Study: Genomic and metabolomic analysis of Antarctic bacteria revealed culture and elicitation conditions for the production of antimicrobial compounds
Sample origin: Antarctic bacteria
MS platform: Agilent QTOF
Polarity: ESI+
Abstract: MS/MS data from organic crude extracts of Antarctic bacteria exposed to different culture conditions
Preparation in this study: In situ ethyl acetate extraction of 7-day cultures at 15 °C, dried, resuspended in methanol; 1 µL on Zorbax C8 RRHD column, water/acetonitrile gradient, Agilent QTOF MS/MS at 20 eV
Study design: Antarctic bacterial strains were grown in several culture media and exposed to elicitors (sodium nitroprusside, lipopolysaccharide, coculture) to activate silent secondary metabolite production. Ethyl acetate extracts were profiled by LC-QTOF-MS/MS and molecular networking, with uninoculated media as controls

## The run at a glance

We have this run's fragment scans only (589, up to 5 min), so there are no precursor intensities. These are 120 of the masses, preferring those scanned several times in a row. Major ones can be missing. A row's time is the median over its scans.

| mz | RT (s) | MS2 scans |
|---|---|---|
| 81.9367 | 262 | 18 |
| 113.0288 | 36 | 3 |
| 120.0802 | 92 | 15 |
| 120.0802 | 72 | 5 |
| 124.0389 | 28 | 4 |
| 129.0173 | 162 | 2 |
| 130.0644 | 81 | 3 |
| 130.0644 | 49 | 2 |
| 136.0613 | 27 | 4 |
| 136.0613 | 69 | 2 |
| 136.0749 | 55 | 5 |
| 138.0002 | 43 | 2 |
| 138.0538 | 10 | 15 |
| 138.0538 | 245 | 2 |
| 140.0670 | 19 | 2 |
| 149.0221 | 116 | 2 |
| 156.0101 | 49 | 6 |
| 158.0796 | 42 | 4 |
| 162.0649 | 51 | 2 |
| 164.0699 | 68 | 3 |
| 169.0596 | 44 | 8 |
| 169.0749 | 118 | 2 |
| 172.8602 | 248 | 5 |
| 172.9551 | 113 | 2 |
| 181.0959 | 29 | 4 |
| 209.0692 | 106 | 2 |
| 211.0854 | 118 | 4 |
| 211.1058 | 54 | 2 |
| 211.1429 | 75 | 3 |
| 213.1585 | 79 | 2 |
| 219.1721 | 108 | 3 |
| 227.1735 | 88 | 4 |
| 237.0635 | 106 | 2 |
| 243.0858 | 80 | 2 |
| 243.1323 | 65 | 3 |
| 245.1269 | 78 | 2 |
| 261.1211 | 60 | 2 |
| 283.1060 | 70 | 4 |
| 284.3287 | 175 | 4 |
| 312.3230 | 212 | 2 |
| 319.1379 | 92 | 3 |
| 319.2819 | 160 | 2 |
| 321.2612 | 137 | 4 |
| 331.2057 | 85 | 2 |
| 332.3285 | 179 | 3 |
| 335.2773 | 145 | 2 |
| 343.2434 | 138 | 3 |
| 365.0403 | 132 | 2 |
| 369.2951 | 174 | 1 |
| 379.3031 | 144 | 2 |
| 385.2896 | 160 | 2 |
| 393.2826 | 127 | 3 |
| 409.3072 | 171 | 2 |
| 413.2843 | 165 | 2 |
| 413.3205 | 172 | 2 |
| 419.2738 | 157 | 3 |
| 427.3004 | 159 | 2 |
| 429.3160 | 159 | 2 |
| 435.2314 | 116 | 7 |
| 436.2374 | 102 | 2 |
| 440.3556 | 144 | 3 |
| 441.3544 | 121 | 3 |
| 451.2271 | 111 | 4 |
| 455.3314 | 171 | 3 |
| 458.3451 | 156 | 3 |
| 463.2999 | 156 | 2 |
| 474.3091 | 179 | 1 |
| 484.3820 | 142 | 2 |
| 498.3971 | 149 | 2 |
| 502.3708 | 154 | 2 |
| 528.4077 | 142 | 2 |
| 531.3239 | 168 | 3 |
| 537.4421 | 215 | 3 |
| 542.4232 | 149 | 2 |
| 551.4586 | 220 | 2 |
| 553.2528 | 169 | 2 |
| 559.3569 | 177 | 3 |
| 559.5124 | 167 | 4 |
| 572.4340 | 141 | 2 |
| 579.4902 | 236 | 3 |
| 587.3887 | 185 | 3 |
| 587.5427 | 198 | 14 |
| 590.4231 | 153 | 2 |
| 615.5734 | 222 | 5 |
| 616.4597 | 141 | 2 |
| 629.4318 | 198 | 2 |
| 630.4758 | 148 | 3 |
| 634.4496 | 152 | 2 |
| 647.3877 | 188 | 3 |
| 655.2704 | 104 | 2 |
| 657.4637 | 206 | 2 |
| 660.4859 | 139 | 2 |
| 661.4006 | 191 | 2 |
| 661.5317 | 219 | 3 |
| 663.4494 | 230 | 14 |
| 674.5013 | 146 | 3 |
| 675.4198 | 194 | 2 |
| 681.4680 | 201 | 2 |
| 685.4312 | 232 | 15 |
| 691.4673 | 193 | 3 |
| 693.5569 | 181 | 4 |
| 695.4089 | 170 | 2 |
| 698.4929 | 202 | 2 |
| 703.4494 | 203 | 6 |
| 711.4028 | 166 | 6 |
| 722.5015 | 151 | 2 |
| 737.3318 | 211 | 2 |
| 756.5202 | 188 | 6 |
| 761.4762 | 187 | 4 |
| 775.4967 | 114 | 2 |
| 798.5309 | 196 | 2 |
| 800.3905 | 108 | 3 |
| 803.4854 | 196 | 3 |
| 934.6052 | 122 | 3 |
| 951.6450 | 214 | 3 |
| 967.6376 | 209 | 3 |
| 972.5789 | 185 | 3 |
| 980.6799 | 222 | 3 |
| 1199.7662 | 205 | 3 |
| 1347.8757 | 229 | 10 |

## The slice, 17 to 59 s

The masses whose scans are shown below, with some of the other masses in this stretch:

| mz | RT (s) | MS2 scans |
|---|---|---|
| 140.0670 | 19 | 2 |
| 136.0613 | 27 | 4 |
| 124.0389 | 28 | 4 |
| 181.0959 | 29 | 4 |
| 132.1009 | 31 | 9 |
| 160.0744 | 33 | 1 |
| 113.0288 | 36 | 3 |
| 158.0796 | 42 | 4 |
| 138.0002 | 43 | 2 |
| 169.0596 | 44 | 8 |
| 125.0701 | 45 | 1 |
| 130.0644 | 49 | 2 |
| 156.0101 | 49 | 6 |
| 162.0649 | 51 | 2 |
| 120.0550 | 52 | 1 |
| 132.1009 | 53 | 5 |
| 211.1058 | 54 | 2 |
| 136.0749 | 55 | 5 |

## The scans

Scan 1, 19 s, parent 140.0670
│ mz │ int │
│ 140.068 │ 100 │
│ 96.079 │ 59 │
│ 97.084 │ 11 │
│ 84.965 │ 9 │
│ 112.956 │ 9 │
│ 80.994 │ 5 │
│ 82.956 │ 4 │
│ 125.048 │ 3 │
Tentative composition C5H11NNaO2+. This scan alone may not settle the call. (p = 0.85).
Annotated peaks: 140.068: C5H11NNaO2+ (precursor); 96.079: C4H11NNa+ loss of CO2; 80.994: C2H2NaO2+ loss of C3H9N

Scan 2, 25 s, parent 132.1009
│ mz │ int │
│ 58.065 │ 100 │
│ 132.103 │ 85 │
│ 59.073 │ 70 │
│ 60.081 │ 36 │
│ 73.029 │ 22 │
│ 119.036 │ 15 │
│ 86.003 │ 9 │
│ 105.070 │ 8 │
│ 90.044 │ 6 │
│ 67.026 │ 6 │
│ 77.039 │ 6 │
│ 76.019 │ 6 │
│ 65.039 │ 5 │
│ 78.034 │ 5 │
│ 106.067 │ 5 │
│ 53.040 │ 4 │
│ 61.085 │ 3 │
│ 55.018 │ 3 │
Ion C6H14NO2+, likely [M+H]+ of C6H13NO2; structure open. (p = 0.86).
Annotated peaks: 132.103: C6H14NO2+ (precursor); 73.029: C3H5O2+ loss of C3H9N; 65.039: C5H5+; 60.081: C3H10N+ loss of C3H4O2; 58.065: C3H8N+ loss of C3H6O2; 53.040: C4H5+
Candidates for C6H13NO2 [M+H]+, with the chance of each: Beta-alanine betaine, C[N+](C)(C)CCC(=O)[O-] (0.53); something else (0.47)

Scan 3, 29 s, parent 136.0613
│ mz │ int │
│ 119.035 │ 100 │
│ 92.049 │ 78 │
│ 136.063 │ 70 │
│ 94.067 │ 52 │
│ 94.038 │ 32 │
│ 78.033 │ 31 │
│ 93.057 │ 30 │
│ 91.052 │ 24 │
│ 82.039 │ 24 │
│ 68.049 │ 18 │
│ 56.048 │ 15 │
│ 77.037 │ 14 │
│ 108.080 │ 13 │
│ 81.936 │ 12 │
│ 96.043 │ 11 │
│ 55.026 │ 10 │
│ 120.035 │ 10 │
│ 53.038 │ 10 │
The ion is C5H6N5+.

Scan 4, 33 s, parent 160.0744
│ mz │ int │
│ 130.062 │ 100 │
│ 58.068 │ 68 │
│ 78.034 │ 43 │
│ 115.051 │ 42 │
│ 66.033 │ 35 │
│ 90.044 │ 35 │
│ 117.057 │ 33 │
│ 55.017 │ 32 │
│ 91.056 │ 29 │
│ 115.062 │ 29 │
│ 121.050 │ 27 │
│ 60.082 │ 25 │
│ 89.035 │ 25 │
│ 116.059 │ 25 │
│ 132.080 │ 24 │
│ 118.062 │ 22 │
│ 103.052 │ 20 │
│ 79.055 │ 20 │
Tentative composition C10H10NO+. Some main peaks are unassigned, so the spectrum may be mixed.

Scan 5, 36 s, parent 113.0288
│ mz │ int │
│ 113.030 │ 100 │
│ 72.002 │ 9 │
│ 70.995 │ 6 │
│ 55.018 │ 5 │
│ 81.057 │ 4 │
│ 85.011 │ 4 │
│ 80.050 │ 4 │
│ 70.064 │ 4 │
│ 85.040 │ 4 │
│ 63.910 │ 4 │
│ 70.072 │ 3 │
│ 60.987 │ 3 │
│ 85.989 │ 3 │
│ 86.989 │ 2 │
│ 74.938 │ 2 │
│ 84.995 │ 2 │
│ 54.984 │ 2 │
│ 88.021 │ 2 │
Small ions: 80.050 C5H6N+.

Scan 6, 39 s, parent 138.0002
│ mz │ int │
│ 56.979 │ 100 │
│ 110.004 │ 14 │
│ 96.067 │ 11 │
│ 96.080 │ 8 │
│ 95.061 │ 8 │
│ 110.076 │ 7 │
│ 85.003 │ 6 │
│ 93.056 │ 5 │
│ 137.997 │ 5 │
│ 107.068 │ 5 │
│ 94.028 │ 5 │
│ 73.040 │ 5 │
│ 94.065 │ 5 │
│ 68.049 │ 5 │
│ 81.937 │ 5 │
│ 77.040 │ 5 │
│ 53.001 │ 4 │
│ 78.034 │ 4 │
Ion C6H4NOS+, likely [M+H]+ of C6H3NOS; structure open. (p = 0.78).
Annotated peaks: 110.004: C5H4NS+ loss of CO; 94.028: C5H4NO+ loss of CS; 78.034: C5H4N+ loss of COS; 56.979: C2HS+ loss of C4H3NO; 53.001: C3HO+ loss of C3H3NS

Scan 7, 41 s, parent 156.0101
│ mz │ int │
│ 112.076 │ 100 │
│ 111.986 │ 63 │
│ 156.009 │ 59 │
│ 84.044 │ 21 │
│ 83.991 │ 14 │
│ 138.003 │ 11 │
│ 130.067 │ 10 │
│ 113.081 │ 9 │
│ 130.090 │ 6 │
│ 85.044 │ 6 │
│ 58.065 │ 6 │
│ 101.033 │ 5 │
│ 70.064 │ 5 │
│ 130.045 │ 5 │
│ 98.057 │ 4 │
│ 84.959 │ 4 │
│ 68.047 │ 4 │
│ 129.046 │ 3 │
Unassigned.

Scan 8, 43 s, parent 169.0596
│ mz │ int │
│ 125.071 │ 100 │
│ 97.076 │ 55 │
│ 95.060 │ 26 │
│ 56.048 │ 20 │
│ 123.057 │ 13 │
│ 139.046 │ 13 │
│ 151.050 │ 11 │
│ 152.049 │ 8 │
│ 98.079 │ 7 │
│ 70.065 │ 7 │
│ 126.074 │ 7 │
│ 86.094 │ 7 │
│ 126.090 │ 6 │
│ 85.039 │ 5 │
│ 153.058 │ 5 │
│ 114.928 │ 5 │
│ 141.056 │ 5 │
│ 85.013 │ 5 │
Ion C7H9N2O3+, likely [M+H]+ of C7H8N2O3; structure open. (p = 0.89).
Annotated peaks: 151.050: C7H7N2O2+ loss of H2O; 125.071: C6H9N2O+ loss of CO2; 97.076: C5H9N2+ loss of C2O3; 95.060: C5H7N2+ loss of C2H2O3; 85.039: C3H5N2O+ loss of C4H4O2; 70.065: C4H8N+ loss of C3HNO3; 56.048: C3H6N+ loss of C4H3NO3

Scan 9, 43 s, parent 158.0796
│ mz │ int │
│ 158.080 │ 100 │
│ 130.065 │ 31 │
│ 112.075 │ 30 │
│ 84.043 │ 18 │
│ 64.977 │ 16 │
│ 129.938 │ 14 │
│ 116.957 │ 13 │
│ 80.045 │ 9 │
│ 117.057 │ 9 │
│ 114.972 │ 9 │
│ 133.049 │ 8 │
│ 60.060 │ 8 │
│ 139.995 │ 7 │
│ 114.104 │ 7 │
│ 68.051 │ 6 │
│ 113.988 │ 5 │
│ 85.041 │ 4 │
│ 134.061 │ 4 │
The ion is C7H12NO3+. This scan alone may not settle the call.

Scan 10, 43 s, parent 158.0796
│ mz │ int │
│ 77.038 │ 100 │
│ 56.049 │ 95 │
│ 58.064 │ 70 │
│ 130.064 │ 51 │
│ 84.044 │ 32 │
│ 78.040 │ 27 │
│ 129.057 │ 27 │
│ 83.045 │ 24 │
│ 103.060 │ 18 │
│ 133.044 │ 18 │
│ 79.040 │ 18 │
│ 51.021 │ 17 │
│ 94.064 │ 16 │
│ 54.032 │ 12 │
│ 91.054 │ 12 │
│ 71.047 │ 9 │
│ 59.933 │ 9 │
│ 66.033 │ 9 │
Ion C7H12NO3+, likely [M+H]+ of C7H11NO3; structure open. This scan alone may not settle the call. (p = 0.73).
Annotated peaks: 94.064: C6H8N+ loss of CH2O2 + H2O; 84.044: C4H6NO+ loss of C3H6O2; 77.038: C6H5+; 71.047: C4H7O+ loss of C3H5NO2; 66.033: C4H4N+ loss of C3H8O3; 58.064: C3H8N+ loss of C4H4O3; 56.049: C3H6N+ loss of C4H6O3; 54.032: C3H4N+ loss of C4H8O3

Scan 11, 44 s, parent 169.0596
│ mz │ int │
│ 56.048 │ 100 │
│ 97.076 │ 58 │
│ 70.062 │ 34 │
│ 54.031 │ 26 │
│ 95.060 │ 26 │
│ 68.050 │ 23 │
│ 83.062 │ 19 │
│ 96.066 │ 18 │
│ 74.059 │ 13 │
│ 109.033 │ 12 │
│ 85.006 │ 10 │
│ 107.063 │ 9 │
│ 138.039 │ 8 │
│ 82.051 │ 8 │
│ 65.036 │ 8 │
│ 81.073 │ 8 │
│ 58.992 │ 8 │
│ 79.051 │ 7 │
Tentative composition C7H9N2O3+. This scan alone may not settle the call.

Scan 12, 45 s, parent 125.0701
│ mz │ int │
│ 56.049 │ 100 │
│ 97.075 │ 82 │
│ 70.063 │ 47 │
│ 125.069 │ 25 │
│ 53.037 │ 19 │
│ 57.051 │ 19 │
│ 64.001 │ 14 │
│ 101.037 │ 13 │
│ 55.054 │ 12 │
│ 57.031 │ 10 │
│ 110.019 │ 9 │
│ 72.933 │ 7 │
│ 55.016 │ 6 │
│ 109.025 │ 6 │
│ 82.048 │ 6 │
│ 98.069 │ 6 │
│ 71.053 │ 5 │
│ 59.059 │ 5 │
Ion C6H9N2O+, likely [M+H]+ of C6H8N2O; structure open. This scan alone may not settle the call. (p = 0.91).
Annotated peaks: 97.075: C5H9N2+ loss of CO; 59.059: C2H7N2+ loss of C4H2O; 56.049: C3H6N+ loss of C3H3NO; 55.054: C4H7+ loss of C2H2N2O
Candidates for C6H8N2O [M+H]+, with the chance of each: 3,5-dimethyl-1H-pyridazin-6-one, Cc1cc(C)c(=O)[nH]n1 (0.22); 2,6-dimethyl-2H-pyrazin-5-one, CC1=NC(C)C=NC1=O (0.05); 2-hydroxy-3,6-dimethylpyrazine, Cc1cnc(C)c(=O)[nH]1 (0.03); something else (0.70)

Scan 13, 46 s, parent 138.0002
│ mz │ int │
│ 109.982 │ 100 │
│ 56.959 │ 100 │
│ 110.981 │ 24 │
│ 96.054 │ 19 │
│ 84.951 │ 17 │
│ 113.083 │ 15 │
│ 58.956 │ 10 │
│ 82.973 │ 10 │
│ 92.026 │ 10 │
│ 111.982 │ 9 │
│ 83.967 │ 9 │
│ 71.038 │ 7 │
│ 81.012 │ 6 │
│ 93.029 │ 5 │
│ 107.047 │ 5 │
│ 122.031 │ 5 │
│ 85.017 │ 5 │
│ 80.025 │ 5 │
Reads as inorganic or metal-containing ion. (p = 0.80)

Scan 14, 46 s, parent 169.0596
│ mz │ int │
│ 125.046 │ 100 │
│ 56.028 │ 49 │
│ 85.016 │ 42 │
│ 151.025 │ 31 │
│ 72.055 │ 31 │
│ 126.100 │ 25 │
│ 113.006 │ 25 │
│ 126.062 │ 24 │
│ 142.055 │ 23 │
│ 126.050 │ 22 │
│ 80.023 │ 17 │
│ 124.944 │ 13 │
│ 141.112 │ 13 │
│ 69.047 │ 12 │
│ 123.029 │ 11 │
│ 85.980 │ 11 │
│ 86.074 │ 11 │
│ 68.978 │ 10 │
Ion C7H9N2O3+, likely [M+H]+ of C7H8N2O3; structure open.

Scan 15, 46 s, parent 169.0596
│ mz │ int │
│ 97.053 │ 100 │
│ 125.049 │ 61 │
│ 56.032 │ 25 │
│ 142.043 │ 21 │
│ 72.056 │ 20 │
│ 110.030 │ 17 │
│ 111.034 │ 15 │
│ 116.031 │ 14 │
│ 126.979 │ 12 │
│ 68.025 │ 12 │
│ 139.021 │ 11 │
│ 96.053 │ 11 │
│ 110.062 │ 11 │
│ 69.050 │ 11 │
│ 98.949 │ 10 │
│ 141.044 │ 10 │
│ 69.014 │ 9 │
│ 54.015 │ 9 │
Tentative composition C7H9N2O3+. Some main peaks are unassigned, so the spectrum may be mixed.

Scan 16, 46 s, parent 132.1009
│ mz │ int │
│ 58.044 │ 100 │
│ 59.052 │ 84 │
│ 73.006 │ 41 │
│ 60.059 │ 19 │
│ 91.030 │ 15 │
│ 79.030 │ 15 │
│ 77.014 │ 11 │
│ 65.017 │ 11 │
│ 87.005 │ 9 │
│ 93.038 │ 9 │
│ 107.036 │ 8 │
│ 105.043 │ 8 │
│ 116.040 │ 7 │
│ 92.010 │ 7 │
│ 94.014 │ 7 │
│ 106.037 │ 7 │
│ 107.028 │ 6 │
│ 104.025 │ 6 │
The ion is C6H14NO2+. This scan alone may not settle the call. Some main peaks are unassigned, so the spectrum may be mixed.

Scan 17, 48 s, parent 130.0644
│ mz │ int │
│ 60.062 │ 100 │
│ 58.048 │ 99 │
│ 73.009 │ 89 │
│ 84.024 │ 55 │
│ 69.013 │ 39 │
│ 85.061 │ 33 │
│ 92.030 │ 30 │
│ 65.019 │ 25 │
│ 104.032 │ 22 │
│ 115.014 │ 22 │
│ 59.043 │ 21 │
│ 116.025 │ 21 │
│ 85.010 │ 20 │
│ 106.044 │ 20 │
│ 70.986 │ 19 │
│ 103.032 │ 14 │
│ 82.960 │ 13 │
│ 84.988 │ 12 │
Tentative composition C9H8N+. This scan alone may not settle the call.

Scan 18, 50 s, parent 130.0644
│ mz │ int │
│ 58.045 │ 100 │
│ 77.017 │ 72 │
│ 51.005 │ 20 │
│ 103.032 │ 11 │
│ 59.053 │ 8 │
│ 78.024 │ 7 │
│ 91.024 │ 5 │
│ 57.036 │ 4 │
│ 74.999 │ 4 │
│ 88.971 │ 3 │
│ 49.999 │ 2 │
Tentative composition C9H8N+. This scan alone may not settle the call. Some main peaks are unassigned, so the spectrum may be mixed.

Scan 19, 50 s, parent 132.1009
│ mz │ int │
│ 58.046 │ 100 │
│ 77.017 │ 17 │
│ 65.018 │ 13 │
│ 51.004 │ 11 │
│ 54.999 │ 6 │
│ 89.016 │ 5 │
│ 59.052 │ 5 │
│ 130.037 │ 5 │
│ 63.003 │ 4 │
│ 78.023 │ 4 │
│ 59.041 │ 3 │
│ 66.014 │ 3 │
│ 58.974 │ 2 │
The ion is C6H14NO2+. This scan alone may not settle the call. Some main peaks are unassigned, so the spectrum may be mixed.

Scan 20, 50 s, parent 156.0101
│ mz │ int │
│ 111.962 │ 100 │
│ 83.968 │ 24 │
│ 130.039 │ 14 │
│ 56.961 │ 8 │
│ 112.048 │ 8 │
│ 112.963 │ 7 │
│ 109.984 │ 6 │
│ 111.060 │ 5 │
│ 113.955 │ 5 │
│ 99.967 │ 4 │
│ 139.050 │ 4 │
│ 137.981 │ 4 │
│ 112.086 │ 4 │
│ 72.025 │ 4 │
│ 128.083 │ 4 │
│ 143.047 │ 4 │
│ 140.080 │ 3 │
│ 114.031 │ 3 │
Candidate ion formulas, none certain: C6H6NO2S+, score 0.53.

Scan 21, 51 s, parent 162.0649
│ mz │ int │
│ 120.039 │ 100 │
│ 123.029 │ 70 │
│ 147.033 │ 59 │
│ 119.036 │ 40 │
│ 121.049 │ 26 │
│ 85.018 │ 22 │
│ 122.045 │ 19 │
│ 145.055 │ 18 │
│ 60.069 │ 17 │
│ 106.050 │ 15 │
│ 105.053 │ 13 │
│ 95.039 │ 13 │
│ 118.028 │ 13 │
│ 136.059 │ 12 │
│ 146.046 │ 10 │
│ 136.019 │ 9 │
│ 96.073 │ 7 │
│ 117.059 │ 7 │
The ion is C8H8N3O+. This scan alone may not settle the call.

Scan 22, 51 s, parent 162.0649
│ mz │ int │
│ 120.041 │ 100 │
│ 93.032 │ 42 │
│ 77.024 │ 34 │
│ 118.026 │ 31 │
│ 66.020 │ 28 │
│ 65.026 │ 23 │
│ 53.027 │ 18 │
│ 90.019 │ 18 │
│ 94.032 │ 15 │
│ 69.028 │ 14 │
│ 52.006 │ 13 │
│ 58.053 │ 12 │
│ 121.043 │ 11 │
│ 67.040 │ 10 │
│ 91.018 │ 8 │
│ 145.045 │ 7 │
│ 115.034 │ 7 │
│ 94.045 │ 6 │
Tentative composition C8H8N3O+. This scan alone may not settle the call. Some main peaks are unassigned, so the spectrum may be mixed.

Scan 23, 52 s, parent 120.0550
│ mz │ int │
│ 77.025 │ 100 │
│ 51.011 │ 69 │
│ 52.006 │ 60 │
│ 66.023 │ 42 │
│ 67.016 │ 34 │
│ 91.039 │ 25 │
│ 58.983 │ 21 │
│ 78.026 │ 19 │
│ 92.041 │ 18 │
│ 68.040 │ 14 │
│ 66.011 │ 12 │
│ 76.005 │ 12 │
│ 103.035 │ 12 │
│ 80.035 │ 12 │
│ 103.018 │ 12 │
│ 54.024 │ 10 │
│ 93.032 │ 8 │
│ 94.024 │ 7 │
[M+H]+ of C6H5N3; best candidate, uncertain: Benzotriazole, c1ccc2n[nH]nc2c1. This scan alone may not settle the call. (p = 0.62).
Candidates for C6H5N3 [M+H]+, with the chance of each: Benzotriazole, c1ccc2n[nH]nc2c1 (0.62); 1H-pyrrolo[3,2-b]pyrrol-5-imine, N=C1C=c2[nH]ccc2=N1 (0.03); something else (0.35)

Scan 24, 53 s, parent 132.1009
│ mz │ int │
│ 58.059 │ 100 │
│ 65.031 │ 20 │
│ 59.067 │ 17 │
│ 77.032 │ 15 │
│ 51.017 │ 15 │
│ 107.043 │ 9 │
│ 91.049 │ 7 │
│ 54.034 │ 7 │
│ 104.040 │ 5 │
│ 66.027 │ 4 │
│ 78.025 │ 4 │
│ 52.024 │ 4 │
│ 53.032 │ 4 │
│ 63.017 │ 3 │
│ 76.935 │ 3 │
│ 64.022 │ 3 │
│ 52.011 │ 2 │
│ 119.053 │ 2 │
Tentative composition C6H14NO2+. This scan alone may not settle the call. Some main peaks are unassigned, so the spectrum may be mixed.

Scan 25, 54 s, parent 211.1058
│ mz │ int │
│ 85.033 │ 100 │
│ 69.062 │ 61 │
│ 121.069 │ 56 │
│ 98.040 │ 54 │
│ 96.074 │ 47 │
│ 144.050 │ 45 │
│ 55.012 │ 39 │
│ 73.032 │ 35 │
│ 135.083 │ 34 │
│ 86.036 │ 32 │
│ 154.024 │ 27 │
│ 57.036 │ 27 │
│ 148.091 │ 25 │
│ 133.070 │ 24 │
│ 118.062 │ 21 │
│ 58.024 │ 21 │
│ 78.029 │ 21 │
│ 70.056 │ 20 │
No annotation.

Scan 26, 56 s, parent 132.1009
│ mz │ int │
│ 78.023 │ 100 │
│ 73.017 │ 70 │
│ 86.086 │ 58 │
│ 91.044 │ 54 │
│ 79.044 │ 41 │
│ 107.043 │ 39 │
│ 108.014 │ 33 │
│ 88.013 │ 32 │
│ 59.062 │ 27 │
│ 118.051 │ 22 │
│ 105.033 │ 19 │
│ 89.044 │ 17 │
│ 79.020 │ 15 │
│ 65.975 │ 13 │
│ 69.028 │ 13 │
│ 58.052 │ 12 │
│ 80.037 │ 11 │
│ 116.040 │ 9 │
Tentative composition C6H14NO2+. This scan alone may not settle the call.

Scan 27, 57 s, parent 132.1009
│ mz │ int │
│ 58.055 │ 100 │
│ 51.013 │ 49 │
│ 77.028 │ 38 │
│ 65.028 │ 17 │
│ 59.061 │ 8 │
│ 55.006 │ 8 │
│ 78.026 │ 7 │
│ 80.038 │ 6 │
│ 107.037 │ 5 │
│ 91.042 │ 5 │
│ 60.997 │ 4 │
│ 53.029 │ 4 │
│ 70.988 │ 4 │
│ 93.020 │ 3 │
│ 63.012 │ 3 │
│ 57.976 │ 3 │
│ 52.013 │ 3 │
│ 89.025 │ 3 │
Tentative composition C6H14NO2+. This scan alone may not settle the call. Some main peaks are unassigned, so the spectrum may be mixed.

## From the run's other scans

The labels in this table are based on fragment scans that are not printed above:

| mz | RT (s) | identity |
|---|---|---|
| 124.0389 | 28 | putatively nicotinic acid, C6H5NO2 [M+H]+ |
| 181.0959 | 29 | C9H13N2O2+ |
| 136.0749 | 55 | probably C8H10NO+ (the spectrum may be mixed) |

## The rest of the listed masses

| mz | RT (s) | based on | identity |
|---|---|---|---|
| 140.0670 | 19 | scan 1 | tentatively C5H11NNaO2+ |
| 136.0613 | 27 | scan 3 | probably C5H6N5+ |
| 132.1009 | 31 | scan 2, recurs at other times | probably C6H13NO2 [M+H]+ (perhaps background, or a peak's tail) |
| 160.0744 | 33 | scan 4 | tentatively C10H10NO+ (the spectrum may be mixed) |
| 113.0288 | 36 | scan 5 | unlabelled |
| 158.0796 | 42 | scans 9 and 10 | probably C7H11NO3 [M+H]+ |
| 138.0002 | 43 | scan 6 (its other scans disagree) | probably C6H3NOS [M+H]+ |
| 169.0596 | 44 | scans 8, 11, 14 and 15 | probably C7H8N2O3 [M+H]+ |
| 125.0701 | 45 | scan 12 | probably C6H8N2O [M+H]+ |
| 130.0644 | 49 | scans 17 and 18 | tentatively C9H8N+ |
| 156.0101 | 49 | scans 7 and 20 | unlabelled |
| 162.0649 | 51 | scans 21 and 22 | probably C8H8N3O+ |
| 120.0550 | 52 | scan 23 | tentatively Benzotriazole, C6H5N3 [M+H]+, usually a lab contaminant |
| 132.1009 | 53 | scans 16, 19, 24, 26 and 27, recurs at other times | probably C6H14NO2+ (the spectrum may be mixed) (perhaps background, or a peak's tail) |
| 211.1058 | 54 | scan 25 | unlabelled |